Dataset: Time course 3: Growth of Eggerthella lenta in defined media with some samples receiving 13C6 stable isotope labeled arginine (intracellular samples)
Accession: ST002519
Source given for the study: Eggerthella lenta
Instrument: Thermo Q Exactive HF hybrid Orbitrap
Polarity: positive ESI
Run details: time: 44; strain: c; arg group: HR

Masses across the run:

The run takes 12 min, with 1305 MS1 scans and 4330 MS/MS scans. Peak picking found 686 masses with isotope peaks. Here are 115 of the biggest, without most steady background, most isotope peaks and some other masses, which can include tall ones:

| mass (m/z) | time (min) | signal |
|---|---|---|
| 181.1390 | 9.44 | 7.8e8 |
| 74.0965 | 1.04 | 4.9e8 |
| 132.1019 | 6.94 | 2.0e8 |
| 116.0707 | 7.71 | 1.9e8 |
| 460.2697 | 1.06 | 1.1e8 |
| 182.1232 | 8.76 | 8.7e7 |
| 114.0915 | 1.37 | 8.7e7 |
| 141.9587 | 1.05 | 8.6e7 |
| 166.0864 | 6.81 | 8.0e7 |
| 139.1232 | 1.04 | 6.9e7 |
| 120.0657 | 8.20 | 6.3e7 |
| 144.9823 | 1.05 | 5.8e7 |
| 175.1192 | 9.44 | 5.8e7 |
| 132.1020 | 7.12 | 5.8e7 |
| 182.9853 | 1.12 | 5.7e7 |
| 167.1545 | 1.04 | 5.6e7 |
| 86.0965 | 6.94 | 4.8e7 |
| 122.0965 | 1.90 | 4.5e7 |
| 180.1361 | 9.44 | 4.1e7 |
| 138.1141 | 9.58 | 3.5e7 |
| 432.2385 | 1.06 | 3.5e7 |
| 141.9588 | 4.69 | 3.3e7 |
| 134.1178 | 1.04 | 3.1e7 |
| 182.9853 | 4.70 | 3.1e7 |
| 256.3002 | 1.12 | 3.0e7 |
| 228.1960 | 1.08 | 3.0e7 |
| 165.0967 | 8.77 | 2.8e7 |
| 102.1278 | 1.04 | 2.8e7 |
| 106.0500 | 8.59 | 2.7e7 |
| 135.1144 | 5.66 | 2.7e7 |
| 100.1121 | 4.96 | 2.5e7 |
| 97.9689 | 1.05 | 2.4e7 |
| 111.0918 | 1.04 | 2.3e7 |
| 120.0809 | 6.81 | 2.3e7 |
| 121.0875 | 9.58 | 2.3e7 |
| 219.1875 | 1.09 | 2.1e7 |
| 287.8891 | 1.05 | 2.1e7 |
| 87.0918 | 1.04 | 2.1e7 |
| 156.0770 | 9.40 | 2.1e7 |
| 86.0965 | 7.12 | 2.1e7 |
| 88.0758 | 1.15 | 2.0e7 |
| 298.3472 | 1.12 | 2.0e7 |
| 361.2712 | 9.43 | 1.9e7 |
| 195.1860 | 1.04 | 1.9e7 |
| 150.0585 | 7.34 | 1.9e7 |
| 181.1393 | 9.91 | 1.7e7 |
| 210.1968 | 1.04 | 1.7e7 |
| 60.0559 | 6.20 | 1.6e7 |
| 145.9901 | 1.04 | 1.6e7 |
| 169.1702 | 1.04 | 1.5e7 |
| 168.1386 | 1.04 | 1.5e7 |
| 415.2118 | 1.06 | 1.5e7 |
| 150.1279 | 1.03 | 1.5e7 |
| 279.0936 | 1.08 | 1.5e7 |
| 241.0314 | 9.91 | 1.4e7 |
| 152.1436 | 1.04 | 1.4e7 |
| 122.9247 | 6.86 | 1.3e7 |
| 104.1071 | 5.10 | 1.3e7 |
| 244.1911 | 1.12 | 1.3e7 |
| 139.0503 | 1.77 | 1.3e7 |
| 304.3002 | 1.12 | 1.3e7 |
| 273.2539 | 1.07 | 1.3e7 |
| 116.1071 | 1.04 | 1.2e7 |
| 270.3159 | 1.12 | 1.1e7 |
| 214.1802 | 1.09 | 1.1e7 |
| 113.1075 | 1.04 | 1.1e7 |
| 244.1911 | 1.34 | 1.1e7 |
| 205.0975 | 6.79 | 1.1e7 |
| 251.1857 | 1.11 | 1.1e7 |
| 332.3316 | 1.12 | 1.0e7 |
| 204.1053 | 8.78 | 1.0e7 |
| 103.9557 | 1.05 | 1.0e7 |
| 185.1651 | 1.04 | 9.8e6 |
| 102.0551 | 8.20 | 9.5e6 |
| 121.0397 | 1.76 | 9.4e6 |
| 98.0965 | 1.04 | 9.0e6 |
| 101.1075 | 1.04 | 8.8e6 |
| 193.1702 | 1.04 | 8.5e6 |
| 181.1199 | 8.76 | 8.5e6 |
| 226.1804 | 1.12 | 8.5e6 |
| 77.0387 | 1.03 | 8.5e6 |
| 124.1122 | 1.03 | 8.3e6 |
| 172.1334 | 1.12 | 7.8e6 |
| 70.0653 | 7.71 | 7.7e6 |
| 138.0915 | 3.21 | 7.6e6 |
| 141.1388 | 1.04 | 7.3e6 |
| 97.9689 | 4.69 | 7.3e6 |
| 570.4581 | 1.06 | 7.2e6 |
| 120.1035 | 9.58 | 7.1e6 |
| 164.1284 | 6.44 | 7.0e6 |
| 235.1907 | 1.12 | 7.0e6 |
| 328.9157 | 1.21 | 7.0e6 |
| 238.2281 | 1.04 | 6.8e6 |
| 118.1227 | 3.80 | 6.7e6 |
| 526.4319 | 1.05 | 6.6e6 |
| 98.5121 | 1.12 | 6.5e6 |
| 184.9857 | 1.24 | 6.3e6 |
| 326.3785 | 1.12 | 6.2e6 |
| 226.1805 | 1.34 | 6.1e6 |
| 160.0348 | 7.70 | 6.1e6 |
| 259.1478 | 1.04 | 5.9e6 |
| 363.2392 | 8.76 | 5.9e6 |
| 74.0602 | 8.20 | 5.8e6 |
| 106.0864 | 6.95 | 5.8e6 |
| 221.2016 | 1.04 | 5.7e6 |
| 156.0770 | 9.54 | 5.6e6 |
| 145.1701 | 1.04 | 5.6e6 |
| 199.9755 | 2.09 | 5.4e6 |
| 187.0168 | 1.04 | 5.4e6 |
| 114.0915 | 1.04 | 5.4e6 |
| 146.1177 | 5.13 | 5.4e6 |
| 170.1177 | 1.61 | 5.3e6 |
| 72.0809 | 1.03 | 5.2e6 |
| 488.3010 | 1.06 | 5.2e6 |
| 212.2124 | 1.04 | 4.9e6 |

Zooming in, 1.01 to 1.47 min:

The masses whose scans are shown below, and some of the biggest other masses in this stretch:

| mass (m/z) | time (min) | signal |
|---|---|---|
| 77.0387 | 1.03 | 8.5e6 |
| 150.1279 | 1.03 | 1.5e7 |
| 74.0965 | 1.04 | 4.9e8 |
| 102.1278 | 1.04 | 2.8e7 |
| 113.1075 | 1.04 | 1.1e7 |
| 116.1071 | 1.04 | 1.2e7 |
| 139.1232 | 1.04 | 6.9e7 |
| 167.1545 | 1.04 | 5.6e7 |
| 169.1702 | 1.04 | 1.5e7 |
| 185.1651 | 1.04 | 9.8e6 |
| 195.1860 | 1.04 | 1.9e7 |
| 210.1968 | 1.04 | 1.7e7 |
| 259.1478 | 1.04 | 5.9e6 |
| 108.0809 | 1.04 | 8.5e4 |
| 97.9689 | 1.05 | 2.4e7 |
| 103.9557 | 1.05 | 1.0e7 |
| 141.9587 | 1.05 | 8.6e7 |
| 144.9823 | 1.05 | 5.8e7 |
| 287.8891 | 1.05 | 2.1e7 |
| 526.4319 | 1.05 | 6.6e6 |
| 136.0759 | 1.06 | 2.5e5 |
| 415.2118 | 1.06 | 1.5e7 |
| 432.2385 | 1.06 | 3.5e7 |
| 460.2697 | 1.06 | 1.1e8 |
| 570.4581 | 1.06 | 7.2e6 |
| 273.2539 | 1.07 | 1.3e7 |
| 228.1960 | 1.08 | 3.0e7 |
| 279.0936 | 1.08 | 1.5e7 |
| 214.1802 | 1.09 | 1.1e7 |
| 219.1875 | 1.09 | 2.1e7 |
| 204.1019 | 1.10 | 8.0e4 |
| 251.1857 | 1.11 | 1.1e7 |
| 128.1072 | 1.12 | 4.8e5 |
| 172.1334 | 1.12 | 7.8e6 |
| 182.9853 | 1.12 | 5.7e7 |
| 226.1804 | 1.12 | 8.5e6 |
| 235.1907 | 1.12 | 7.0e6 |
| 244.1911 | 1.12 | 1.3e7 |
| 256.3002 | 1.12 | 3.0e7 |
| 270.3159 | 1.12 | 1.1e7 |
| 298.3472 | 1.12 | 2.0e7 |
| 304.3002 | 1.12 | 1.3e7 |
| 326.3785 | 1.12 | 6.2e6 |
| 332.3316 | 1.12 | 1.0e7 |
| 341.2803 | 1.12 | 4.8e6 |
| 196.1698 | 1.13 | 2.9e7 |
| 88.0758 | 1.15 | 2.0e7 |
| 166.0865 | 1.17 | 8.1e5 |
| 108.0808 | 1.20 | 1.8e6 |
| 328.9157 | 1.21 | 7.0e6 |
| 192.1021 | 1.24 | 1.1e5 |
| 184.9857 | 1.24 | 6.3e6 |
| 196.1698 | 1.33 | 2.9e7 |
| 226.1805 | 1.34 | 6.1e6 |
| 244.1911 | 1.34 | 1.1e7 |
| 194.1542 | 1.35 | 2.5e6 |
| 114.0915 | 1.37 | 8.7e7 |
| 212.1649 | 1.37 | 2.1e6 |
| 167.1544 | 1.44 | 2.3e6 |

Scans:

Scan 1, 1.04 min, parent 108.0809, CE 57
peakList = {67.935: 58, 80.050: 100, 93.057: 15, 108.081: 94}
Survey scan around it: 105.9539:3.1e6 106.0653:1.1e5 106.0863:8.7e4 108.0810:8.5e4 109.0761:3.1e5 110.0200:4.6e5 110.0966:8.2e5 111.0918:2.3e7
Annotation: Likely formula C7H9N ([M+H]+, ion C7H10N+). Estimated probability 0.92.
Peak formulas, by exact mass: 80.050: C5H6N+ (C2H4 lost); 93.057: C6H7N+•; 108.081: C7H10N+ precursor
Chance of each structure for C7H9N [M+H]+: 3-ethylpyridine, CCc1cccnc1, p=0.21; 2-ethylpyridine, CCc1ccccn1, p=0.08; other, p=0.71

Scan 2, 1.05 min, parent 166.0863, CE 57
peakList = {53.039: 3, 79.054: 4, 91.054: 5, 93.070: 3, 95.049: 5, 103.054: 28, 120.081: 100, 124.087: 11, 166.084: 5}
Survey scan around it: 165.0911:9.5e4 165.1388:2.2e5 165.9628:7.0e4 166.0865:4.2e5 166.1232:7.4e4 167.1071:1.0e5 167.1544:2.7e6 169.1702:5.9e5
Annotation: Level 2: Phenylalanine | C9H11NO2 | [M+H]+ | NC(Cc1ccccc1)C(=O)O.
Peak formulas, by exact mass: 53.039: C4H5+; 79.054: C6H7+ (C3H5NO2 lost); 91.054: C7H7+ (C2H5NO2 lost); 93.070: C7H9+ (C2H3NO2 lost); 95.049: C6H7O+ (C3H5NO lost); 103.054: C8H7+ (CH5NO2 lost); 120.081: C8H10N+ (CH2O2 lost)

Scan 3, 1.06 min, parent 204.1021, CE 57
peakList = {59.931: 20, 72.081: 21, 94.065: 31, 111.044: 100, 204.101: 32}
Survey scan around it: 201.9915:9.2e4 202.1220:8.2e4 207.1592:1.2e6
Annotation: Ion formula C12H14NO2+; adduct and structure open. Estimated probability 0.99.
Peak formulas, by exact mass: 72.081: C4H10N+; 94.065: C6H8N+; 111.044: C6H7O2+ (C6H7N lost); 204.101: C12H14NO2+ precursor

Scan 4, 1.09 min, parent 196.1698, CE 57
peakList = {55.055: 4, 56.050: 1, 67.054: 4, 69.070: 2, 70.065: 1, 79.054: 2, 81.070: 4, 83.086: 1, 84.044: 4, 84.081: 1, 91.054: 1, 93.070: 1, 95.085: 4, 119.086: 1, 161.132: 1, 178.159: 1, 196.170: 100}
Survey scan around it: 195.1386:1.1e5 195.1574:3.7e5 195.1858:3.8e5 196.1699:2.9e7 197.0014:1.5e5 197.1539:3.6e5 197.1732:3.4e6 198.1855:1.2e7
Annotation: Ion formula C12H22NO+; adduct and structure open. Estimated probability 1.00.
Peak formulas, by exact mass: 55.055: C4H7+; 56.050: C3H6N+; 67.054: C5H7+; 69.070: C5H9+; 70.065: C4H8N+; 79.054: C6H7+; 81.070: C6H9+; 83.086: C6H11+; 84.044: C4H6NO+; 84.081: C5H10N+; 91.054: C7H7+; 93.070: C7H9+; 95.085: C7H11+; 119.086: C9H11+; 161.132: C12H17+ (H2O + NH3 lost); 178.159: C12H20N+ (H2O lost); 196.170: C12H22NO+ precursor

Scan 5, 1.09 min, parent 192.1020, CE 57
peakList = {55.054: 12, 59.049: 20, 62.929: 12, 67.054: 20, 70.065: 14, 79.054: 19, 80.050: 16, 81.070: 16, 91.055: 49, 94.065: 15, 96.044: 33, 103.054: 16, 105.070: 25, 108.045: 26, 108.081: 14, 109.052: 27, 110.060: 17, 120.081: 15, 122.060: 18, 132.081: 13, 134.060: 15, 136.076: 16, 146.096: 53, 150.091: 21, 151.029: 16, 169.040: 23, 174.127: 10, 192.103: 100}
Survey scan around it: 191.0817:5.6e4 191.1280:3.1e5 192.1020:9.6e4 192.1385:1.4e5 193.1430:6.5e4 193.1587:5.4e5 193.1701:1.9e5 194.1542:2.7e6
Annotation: Ion formula C11H14NO2+; adduct and structure open. Estimated probability 0.99.
Peak formulas, by exact mass: 55.054: C4H7+; 59.049: C3H7O+; 67.054: C5H7+; 70.065: C4H8N+; 79.054: C6H7+; 80.050: C5H6N+; 81.070: C6H9+; 91.055: C7H7+; 94.065: C6H8N+ (C5H6O2 lost); 96.044: C5H6NO+ (C6H8O lost); 103.054: C8H7+ (C3H7NO2 lost); 105.070: C8H9+ (C3H5NO2 lost); 108.045: C6H6NO+ (C5H8O lost); 108.081: C7H10N+ (C4H4O2 lost); 109.052: C6H7NO+•; 110.060: C6H8NO+ (C5H6O lost); 120.081: C8H10N+ (C3H4O2 lost); 122.060: C7H8NO+ (C4H6O lost); 132.081: C9H10N+ (C2H4O2 lost); 134.060: C8H8NO+ (C3H6O lost); 136.076: C8H10NO+ (C3H4O lost); 146.096: C10H12N+ (CH2O2 lost); 150.091: C9H12NO+ (C2H2O lost); 192.103: C11H14NO2+ precursor

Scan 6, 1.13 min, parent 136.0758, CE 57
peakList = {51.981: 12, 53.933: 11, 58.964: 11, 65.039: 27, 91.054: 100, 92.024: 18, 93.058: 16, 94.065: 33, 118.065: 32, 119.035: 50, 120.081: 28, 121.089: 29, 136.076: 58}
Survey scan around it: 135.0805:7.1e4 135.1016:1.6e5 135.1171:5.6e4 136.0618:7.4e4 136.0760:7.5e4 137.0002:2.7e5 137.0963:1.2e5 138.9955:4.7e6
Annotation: Ion formula C8H10NO+; adduct and structure open. Estimated probability 0.99.
Peak formulas, by exact mass: 65.039: C5H5+ (C3H5NO lost); 91.054: C7H7+ (CH3NO lost); 94.065: C6H8N+ (C2H2O lost); 118.065: C8H8N+ (H2O lost); 136.076: C8H10NO+ precursor

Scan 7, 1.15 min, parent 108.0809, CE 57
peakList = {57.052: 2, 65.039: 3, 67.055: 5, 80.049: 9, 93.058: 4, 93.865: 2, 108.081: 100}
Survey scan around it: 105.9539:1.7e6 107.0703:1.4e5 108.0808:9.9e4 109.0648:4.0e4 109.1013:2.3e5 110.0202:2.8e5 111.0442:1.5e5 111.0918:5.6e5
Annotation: Ion formula C7H10N+; adduct and structure open. Estimated probability 1.00.
Peak formulas, by exact mass: 65.039: C5H5+ (C2H5N lost); 67.055: C5H7+ (C2H3N lost); 80.049: C5H6N+ (C2H4 lost); 93.058: C6H7N+•; 108.081: C7H10N+ precursor

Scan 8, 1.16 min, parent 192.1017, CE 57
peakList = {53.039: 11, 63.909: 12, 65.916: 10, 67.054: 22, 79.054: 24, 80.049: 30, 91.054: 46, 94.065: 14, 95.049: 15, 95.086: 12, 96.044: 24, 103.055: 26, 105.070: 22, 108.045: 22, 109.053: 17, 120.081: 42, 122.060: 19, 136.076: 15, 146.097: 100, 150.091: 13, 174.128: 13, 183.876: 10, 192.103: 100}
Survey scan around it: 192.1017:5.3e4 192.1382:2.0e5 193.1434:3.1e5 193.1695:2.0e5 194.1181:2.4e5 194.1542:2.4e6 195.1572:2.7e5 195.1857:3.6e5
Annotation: Ion formula C11H14NO2+; adduct and structure open. Estimated probability 0.99.
Peak formulas, by exact mass: 53.039: C4H5+; 67.054: C5H7+; 79.054: C6H7+; 80.049: C5H6N+; 91.054: C7H7+; 94.065: C6H8N+ (C5H6O2 lost); 95.049: C6H7O+ (C5H7NO lost); 95.086: C7H11+ (C4H3NO2 lost); 96.044: C5H6NO+ (C6H8O lost); 103.055: C8H7+ (C3H7NO2 lost); 105.070: C8H9+ (C3H5NO2 lost); 108.045: C6H6NO+ (C5H8O lost); 109.053: C6H7NO+•; 120.081: C8H10N+ (C3H4O2 lost); 122.060: C7H8NO+ (C4H6O lost); 136.076: C8H10NO+ (C3H4O lost); 146.097: C10H12N+ (CH2O2 lost); 150.091: C9H12NO+ (C2H2O lost); 192.103: C11H14NO2+ precursor

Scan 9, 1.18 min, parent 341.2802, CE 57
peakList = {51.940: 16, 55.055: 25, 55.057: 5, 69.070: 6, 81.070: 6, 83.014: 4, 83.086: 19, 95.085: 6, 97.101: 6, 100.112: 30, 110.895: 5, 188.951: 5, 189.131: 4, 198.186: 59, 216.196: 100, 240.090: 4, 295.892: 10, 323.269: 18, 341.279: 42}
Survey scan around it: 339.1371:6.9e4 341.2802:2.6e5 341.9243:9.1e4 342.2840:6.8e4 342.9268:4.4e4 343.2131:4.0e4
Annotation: Putatively CUDA (internal standard) (C19H36N2O3, [M+H]+): O=C(O)CCCCCCCCCCCNC(=O)NC1CCCCC1 The spectrum does not place double bonds or branches.
Peak formulas, by exact mass: 55.055: C4H7+; 69.070: C5H9+; 81.070: C6H9+; 83.086: C6H11+; 95.085: C7H11+; 97.101: C7H13+; 100.112: C6H14N+; 198.186: C12H24NO+; 216.196: C12H26NO2+; 323.269: C19H35N2O2+ (H2O lost); 341.279: C19H37N2O3+ precursor

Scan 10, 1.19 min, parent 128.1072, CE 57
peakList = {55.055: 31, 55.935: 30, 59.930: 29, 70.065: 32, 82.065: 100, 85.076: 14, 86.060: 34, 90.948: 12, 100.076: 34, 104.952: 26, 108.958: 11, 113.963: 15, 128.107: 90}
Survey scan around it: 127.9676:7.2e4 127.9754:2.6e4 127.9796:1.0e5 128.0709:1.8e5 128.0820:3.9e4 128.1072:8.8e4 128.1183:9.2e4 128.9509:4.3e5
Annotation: Ion formula C7H14NO+; adduct and structure open. Estimated probability 1.00.
Peak formulas, by exact mass: 55.055: C4H7+ (C3H7NO lost); 70.065: C4H8N+ (C3H6O lost); 82.065: C5H8N+ (C2H6O lost); 86.060: C4H8NO+ (C3H6 lost); 100.076: C5H10NO+ (C2H4 lost); 128.107: C7H14NO+ precursor

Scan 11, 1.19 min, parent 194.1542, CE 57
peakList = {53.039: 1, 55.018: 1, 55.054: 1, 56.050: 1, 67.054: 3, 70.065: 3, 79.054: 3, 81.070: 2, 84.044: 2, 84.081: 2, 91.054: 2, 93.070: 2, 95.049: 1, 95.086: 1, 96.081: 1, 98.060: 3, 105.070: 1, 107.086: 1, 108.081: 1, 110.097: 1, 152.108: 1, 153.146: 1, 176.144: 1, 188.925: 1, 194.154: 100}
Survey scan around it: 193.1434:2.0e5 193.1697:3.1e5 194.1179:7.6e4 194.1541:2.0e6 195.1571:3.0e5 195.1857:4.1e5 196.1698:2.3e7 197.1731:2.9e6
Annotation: Likely formula C12H19NO ([M+H]+, ion C12H20NO+). Estimated probability 0.86.
Peak formulas, by exact mass: 53.039: C4H5+; 55.018: C3H3O+; 55.054: C4H7+; 56.050: C3H6N+; 67.054: C5H7+; 70.065: C4H8N+; 79.054: C6H7+; 81.070: C6H9+; 84.044: C4H6NO+; 84.081: C5H10N+; 91.054: C7H7+; 93.070: C7H9+; 95.049: C6H7O+ (C6H13N lost); 95.086: C7H11+ (C5H9NO lost); 96.081: C6H10N+ (C6H10O lost); 98.060: C5H8NO+ (C7H12 lost); 105.070: C8H9+ (C4H11NO lost); 107.086: C8H11+ (C4H9NO lost); 108.081: C7H10N+ (C5H10O lost); 110.097: C7H12N+ (C5H8O lost); 152.108: C9H14NO+ (C3H6 lost); 176.144: C12H18N+ (H2O lost); 194.154: C12H20NO+ precursor
Chance of each structure for C12H19NO [M+H]+: 1-azatricyclo[7.3.1.05,13]tridecan-2-one, O=C1CCC2CCCC3CCCN1C32, p=0.15; 4-methyl-9-azatricyclo[7.3.0.03,5]dodecan-8-one, CC1C2CCC(=O)N3CCCC3CC12, p=0.06; C=CCC1CCCC(=O)N2CCCC12, p=0.05; other, p=0.74

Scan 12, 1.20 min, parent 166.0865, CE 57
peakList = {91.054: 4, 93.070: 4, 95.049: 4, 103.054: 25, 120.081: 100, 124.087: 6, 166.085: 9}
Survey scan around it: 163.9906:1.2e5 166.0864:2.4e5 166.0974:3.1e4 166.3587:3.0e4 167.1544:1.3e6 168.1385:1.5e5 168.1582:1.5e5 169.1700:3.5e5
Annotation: Phenylalanine, C9H11NO2, [M+H]+, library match (level 2). SMILES NC(Cc1ccccc1)C(=O)O.
Peak formulas, by exact mass: 91.054: C7H7+ (C2H5NO2 lost); 93.070: C7H9+ (C2H3NO2 lost); 95.049: C6H7O+ (C3H5NO lost); 103.054: C8H7+ (CH5NO2 lost); 120.081: C8H10N+ (CH2O2 lost); 166.085: C9H12NO2+ precursor

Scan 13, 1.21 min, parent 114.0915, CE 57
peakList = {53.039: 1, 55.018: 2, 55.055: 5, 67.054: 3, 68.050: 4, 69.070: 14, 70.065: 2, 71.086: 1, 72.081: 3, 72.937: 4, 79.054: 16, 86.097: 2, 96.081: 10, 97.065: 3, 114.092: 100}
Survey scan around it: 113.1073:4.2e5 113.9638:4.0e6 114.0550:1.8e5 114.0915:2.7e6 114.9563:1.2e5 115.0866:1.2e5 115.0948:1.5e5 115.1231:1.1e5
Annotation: Ion formula C6H12NO+; adduct and structure open. Estimated probability 1.00.
Peak formulas, by exact mass: 53.039: C4H5+ (C2H7NO lost); 55.018: C3H3O+ (C3H9N lost); 55.055: C4H7+ (C2H5NO lost); 67.054: C5H7+ (CH5NO lost); 68.050: C4H6N+ (C2H6O lost); 69.070: C5H9+ (CH3NO lost); 70.065: C4H8N+ (C2H4O lost); 71.086: C5H11+ (HNCO lost); 72.081: C4H10N+ (C2H2O lost); 79.054: C6H7+ (H2O + NH3 lost); 86.097: C5H12N+ (CO lost); 96.081: C6H10N+ (H2O lost); 97.065: C6H9O+ (NH3 lost); 114.092: C6H12NO+ precursor

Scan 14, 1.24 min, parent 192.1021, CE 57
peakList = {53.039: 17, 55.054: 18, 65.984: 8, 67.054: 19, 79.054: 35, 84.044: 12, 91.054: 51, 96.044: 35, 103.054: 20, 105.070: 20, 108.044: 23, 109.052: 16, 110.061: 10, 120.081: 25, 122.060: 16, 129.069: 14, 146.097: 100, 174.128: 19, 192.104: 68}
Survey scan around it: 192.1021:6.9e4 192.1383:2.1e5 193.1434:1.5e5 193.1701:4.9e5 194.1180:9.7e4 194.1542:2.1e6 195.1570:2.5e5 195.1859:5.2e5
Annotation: Ion formula C11H14NO2+; adduct and structure open. Estimated probability 0.99.
Peak formulas, by exact mass: 53.039: C4H5+; 55.054: C4H7+; 67.054: C5H7+; 79.054: C6H7+; 84.044: C4H6NO+; 91.054: C7H7+; 96.044: C5H6NO+ (C6H8O lost); 103.054: C8H7+ (C3H7NO2 lost); 105.070: C8H9+ (C3H5NO2 lost); 108.044: C6H6NO+ (C5H8O lost); 109.052: C6H7NO+•; 110.061: C6H8NO+ (C5H6O lost); 120.081: C8H10N+ (C3H4O2 lost); 122.060: C7H8NO+ (C4H6O lost); 129.069: C10H9+ (CH5NO2 lost); 146.097: C10H12N+ (CH2O2 lost); 192.104: C11H14NO2+ precursor

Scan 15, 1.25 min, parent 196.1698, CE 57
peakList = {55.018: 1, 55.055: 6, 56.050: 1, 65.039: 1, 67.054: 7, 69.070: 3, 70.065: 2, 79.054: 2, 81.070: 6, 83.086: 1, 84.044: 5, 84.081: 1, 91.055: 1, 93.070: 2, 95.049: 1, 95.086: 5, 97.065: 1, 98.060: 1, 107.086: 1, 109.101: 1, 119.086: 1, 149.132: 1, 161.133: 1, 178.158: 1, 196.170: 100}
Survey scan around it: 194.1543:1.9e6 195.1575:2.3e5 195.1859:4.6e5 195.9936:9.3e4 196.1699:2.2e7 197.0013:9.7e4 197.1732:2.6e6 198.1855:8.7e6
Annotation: Likely formula C12H21NO ([M+H]+, ion C12H22NO+). Estimated probability 0.74.
Peak formulas, by exact mass: 55.018: C3H3O+; 55.055: C4H7+; 56.050: C3H6N+; 65.039: C5H5+; 67.054: C5H7+; 69.070: C5H9+; 70.065: C4H8N+; 79.054: C6H7+; 81.070: C6H9+; 83.086: C6H11+; 84.044: C4H6NO+; 84.081: C5H10N+; 91.055: C7H7+; 93.070: C7H9+; 95.049: C6H7O+; 95.086: C7H11+; 97.065: C6H9O+ (C6H13N lost); 98.060: C5H8NO+ (C7H14 lost); 107.086: C8H11+ (C4H11NO lost); 109.101: C8H13+ (C4H9NO lost); 119.086: C9H11+; 149.132: C11H17+ (CH5NO lost); 161.133: C12H17+ (H2O + NH3 lost); 178.158: C12H20N+ (H2O lost); 196.170: C12H22NO+ precursor
Chance of each structure for C12H21NO [M+H]+: 5-[(E)-oct-1-enyl]pyrrolidin-2-one, CCCCCCC=CC1CCC(=O)N1, p=0.16; other, p=0.84

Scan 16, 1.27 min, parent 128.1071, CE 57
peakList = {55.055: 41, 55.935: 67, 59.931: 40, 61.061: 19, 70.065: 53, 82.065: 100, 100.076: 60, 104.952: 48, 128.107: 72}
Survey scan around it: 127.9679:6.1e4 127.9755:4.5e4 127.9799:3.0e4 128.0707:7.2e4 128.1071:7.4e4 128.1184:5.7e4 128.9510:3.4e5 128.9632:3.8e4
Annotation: Ion formula C7H14NO+; adduct and structure open. Estimated probability 1.00.
Peak formulas, by exact mass: 55.055: C4H7+ (C3H7NO lost); 70.065: C4H8N+ (C3H6O lost); 82.065: C5H8N+ (C2H6O lost); 100.076: C5H10NO+ (C2H4 lost); 128.107: C7H14NO+ precursor

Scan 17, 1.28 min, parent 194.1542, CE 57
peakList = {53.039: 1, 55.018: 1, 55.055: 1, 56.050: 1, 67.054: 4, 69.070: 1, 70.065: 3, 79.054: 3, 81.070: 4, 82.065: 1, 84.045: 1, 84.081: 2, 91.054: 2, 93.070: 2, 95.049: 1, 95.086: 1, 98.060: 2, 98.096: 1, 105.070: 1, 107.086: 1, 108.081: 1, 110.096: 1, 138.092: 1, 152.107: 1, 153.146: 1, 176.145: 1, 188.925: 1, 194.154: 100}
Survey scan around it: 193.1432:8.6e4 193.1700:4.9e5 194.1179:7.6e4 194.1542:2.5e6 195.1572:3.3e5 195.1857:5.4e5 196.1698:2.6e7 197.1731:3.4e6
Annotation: Likely formula C12H19NO ([M+H]+, ion C12H20NO+). Estimated probability 0.86.
Peak formulas, by exact mass: 53.039: C4H5+; 55.018: C3H3O+; 55.055: C4H7+; 56.050: C3H6N+; 67.054: C5H7+; 69.070: C5H9+; 70.065: C4H8N+; 79.054: C6H7+; 81.070: C6H9+; 82.065: C5H8N+; 84.045: C4H6NO+; 84.081: C5H10N+; 91.054: C7H7+; 93.070: C7H9+; 95.049: C6H7O+ (C6H13N lost); 95.086: C7H11+ (C5H9NO lost); 98.060: C5H8NO+ (C7H12 lost); 98.096: C6H12N+ (C6H8O lost); 105.070: C8H9+ (C4H11NO lost); 107.086: C8H11+ (C4H9NO lost); 108.081: C7H10N+ (C5H10O lost); 110.096: C7H12N+ (C5H8O lost); 138.092: C8H12NO+ (C4H8 lost); 152.107: C9H14NO+ (C3H6 lost); 176.145: C12H18N+ (H2O lost); 194.154: C12H20NO+ precursor
Chance of each structure for C12H19NO [M+H]+: 1-azatricyclo[7.3.1.05,13]tridecan-2-one, O=C1CCC2CCCC3CCCN1C32, p=0.15; 4-methyl-9-azatricyclo[7.3.0.03,5]dodecan-8-one, CC1C2CCC(=O)N3CCCC3CC12, p=0.06; C=CCC1CCCC(=O)N2CCCC12, p=0.05; other, p=0.74

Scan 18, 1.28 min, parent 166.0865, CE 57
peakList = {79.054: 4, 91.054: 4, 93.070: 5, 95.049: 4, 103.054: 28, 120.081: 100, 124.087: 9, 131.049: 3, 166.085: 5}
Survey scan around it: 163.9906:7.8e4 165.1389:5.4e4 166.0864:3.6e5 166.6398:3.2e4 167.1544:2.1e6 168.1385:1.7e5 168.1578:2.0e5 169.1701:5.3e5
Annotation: Level 2: Phenylalanine | C9H11NO2 | [M+H]+ | NC(Cc1ccccc1)C(=O)O.
Peak formulas, by exact mass: 79.054: C6H7+ from *c1ccccc1; 91.054: C7H7+ benzyl/tropylium; 93.070: C7H9+ from *Cc1ccccc1; 95.049: C6H7O+ (C3H5NO lost); 103.054: C8H7+ (CH5NO2 lost); 120.081: C8H10N+ phenylalanine immonium; 166.085: C9H12NO2+ precursor

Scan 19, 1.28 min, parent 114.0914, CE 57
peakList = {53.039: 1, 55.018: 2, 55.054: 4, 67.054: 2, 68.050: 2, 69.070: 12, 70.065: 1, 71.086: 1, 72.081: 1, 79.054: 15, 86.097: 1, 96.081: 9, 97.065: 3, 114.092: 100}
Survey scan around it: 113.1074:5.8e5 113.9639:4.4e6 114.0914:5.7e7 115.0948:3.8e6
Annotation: Ion formula C6H12NO+; adduct and structure open. Estimated probability 1.00.
Peak formulas, by exact mass: 53.039: C4H5+ (C2H7NO lost); 55.018: C3H3O+ (C3H9N lost); 55.054: C4H7+ (C2H5NO lost); 67.054: C5H7+ (CH5NO lost); 68.050: C4H6N+ (C2H6O lost); 69.070: C5H9+ (CH3NO lost); 70.065: C4H8N+ (C2H4O lost); 71.086: C5H11+ (HNCO lost); 72.081: C4H10N+ (C2H2O lost); 79.054: C6H7+ (H2O + NH3 lost); 86.097: C5H12N+ (CO lost); 96.081: C6H10N+ (H2O lost); 97.065: C6H9O+ (NH3 lost); 114.092: C6H12NO+ precursor

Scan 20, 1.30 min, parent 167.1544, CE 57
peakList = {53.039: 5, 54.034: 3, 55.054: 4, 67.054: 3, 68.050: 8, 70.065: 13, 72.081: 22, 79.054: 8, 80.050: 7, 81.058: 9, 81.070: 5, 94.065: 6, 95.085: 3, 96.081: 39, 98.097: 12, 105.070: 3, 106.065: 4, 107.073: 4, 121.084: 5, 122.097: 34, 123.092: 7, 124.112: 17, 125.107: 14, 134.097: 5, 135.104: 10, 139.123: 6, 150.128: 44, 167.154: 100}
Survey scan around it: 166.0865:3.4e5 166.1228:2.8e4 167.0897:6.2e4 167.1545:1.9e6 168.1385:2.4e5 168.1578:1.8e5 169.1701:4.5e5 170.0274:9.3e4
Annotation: Ion formula C10H19N2+; adduct and structure open. Estimated probability 0.99.
Peak formulas, by exact mass: 53.039: C4H5+; 54.034: C3H4N+; 55.054: C4H7+; 67.054: C5H7+; 68.050: C4H6N+ (C6H13N lost); 70.065: C4H8N+ (C6H11N lost); 72.081: C4H10N+ (C6H9N lost); 79.054: C6H7+ (C4H12N2 lost); 80.050: C5H6N+ (C5H13N lost); 81.070: C6H9+ (C4H10N2 lost); 94.065: C6H8N+ (C4H11N lost); 95.085: C7H11+ (C3H8N2 lost); 96.081: C6H10N+ (C4H9N lost); 98.097: C6H12N+ (C4H7N lost); 122.097: C8H12N+ (C2H7N lost); 123.092: C7H11N2+ (C3H8 lost); 124.112: C8H14N+ (C2H5N lost); 125.107: C7H13N2+ (C3H6 lost); 135.104: C9H13N+•; 139.123: C8H15N2+ (C2H4 lost); 150.128: C10H16N+ (NH3 lost); 167.154: C10H19N2+ precursor

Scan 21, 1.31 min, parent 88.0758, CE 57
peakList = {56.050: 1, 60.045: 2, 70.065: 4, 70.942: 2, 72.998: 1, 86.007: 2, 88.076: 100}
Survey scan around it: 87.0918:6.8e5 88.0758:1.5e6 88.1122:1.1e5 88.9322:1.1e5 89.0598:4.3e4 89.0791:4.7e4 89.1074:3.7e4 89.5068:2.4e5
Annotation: Likely formula C4H9NO ([M+H]+, ion C4H10NO+). Estimated probability 0.97.
Peak formulas, by exact mass: 56.050: C3H6N+ (CH4O lost); 60.045: C2H6NO+ (C2H4 lost); 70.065: C4H8N+ (H2O lost); 88.076: C4H10NO+ precursor
Chance of each structure for C4H9NO [M+H]+: butanal oxime, CCCC=NO, p=0.17; Butyramide, CCCC(N)=O, p=0.05; N-butan-2-ylidenehydroxylamine, CCC(C)=NO, p=0.04; other, p=0.74

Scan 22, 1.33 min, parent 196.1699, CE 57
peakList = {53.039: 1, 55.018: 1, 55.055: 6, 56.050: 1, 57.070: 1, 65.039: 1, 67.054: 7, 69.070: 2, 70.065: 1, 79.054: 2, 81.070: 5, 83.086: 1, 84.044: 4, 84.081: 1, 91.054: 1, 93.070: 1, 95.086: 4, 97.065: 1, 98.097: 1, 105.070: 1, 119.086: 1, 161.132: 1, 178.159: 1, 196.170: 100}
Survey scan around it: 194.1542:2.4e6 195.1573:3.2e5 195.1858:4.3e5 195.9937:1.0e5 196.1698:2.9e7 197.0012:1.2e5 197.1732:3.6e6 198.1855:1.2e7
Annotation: Likely formula C12H21NO ([M+H]+, ion C12H22NO+). Estimated probability 0.75.
Peak formulas, by exact mass: 53.039: C4H5+; 55.018: C3H3O+; 55.055: C4H7+; 56.050: C3H6N+; 57.070: C4H9+; 65.039: C5H5+; 67.054: C5H7+; 69.070: C5H9+; 70.065: C4H8N+; 79.054: C6H7+; 81.070: C6H9+; 83.086: C6H11+; 84.044: C4H6NO+; 84.081: C5H10N+; 91.054: C7H7+; 93.070: C7H9+; 95.086: C7H11+; 97.065: C6H9O+ (C6H13N lost); 98.097: C6H12N+ (C6H10O lost); 105.070: C8H9+; 119.086: C9H11+; 161.132: C12H17+ (H2O + NH3 lost); 178.159: C12H20N+ (H2O lost); 196.170: C12H22NO+ precursor
Chance of each structure for C12H21NO [M+H]+: 5-[(E)-oct-1-enyl]pyrrolidin-2-one, CCCCCCC=CC1CCC(=O)N1, p=0.16; other, p=0.84

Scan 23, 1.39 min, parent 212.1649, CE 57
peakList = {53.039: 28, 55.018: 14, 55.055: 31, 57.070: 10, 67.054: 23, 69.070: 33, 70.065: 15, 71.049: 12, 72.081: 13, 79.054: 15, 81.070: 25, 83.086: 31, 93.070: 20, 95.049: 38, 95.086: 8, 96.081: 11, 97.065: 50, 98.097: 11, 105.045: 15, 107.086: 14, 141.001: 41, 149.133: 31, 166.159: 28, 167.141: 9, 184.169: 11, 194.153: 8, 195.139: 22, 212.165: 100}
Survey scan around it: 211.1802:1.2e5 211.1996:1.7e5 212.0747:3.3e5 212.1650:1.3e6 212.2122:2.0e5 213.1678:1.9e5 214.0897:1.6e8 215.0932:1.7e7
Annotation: Likely formula C12H23NO3 ([M+H-H2O]+, ion C12H22NO2+). Estimated probability 0.87. Class: Fatty Acyls. This ion alone may not settle the call.
Peak formulas, by exact mass: 53.039: C4H5+; 55.018: C3H3O+; 55.055: C4H7+; 57.070: C4H9+; 67.054: C5H7+; 69.070: C5H9+; 70.065: C4H8N+; 71.049: C4H7O+; 72.081: C4H10N+; 79.054: C6H7+; 81.070: C6H9+; 83.086: C6H11+; 93.070: C7H9+; 95.049: C6H7O+; 95.086: C7H11+; 96.081: C6H10N+; 97.065: C6H9O+; 98.097: C6H12N+; 107.086: C8H11+; 149.133: C11H17+ (CH5NO2 lost); 166.159: C11H20N+ (CH2O2 lost); 184.169: C11H22NO+ (CO lost); 195.139: C12H19O2+ (NH3 lost); 212.165: C12H22NO2+ precursor

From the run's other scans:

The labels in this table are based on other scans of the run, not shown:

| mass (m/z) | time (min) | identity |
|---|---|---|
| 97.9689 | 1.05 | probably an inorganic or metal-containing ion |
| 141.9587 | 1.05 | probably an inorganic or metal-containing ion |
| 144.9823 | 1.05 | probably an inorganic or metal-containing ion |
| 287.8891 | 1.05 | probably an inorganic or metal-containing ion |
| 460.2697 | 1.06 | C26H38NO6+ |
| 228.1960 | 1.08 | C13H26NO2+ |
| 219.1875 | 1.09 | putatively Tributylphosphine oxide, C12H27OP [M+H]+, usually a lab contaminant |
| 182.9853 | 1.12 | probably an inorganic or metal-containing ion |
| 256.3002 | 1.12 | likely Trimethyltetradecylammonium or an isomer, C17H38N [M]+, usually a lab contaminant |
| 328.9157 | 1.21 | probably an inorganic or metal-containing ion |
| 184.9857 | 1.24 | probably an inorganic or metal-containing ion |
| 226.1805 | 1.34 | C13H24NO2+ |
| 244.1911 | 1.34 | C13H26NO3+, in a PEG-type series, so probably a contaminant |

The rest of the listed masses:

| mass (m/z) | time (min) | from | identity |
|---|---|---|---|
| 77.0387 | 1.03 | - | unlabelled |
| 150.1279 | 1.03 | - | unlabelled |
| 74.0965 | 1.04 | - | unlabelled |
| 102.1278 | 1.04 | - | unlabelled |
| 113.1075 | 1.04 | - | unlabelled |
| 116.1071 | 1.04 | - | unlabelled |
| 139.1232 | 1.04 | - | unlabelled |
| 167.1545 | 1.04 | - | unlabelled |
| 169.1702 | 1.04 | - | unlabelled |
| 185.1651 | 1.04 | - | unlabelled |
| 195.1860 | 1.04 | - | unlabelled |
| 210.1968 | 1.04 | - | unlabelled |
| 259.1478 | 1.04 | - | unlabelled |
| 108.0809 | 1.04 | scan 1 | probably C7H9N [M+H]+ |
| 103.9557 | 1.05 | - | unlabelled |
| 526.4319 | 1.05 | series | likely an ethoxylated polymer, one of a series with steps of C2H4O |
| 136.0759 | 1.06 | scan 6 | C8H10NO+ |
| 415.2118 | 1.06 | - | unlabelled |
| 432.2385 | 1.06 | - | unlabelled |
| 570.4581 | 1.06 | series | likely an ethoxylated polymer, one of a series with steps of C2H4O |
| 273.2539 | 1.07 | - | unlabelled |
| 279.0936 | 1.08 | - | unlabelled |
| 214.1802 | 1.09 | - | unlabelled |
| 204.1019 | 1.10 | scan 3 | C12H14NO2+ |
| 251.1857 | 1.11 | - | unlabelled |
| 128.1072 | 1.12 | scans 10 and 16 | C7H14NO+ |
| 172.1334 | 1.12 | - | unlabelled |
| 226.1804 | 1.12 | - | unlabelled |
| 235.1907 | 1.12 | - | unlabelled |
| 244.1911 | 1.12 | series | likely an ethoxylated polymer, one of a series with steps of C2H4O |
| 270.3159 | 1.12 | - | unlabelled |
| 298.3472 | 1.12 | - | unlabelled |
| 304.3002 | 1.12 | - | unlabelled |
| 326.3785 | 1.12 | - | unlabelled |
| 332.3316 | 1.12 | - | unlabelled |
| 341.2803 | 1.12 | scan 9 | putatively CUDA (internal standard) or an isomer, C19H36N2O3 [M+H]+, often an added standard |
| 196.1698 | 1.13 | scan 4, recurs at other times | C12H22NO+ (perhaps background, or a peak's tail) |
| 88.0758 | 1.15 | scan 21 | probably C4H9NO [M+H]+ |
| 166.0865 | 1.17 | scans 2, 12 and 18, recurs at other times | putatively Phenylalanine, C9H11NO2 [M+H]+ (perhaps background, or a peak's tail) |
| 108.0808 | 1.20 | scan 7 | C7H10N+ |
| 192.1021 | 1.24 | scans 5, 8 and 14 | C11H14NO2+ |
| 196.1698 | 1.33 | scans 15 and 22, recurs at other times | probably C12H21NO [M+H]+ (perhaps background, or a peak's tail) |
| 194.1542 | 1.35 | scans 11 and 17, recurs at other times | probably C12H19NO [M+H]+ (perhaps background, or a peak's tail) |
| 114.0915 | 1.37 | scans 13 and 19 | C6H12NO+ |
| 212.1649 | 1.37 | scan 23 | probably C12H23NO3 [M+H-H2O]+ |
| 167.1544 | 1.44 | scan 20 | C10H19N2+ |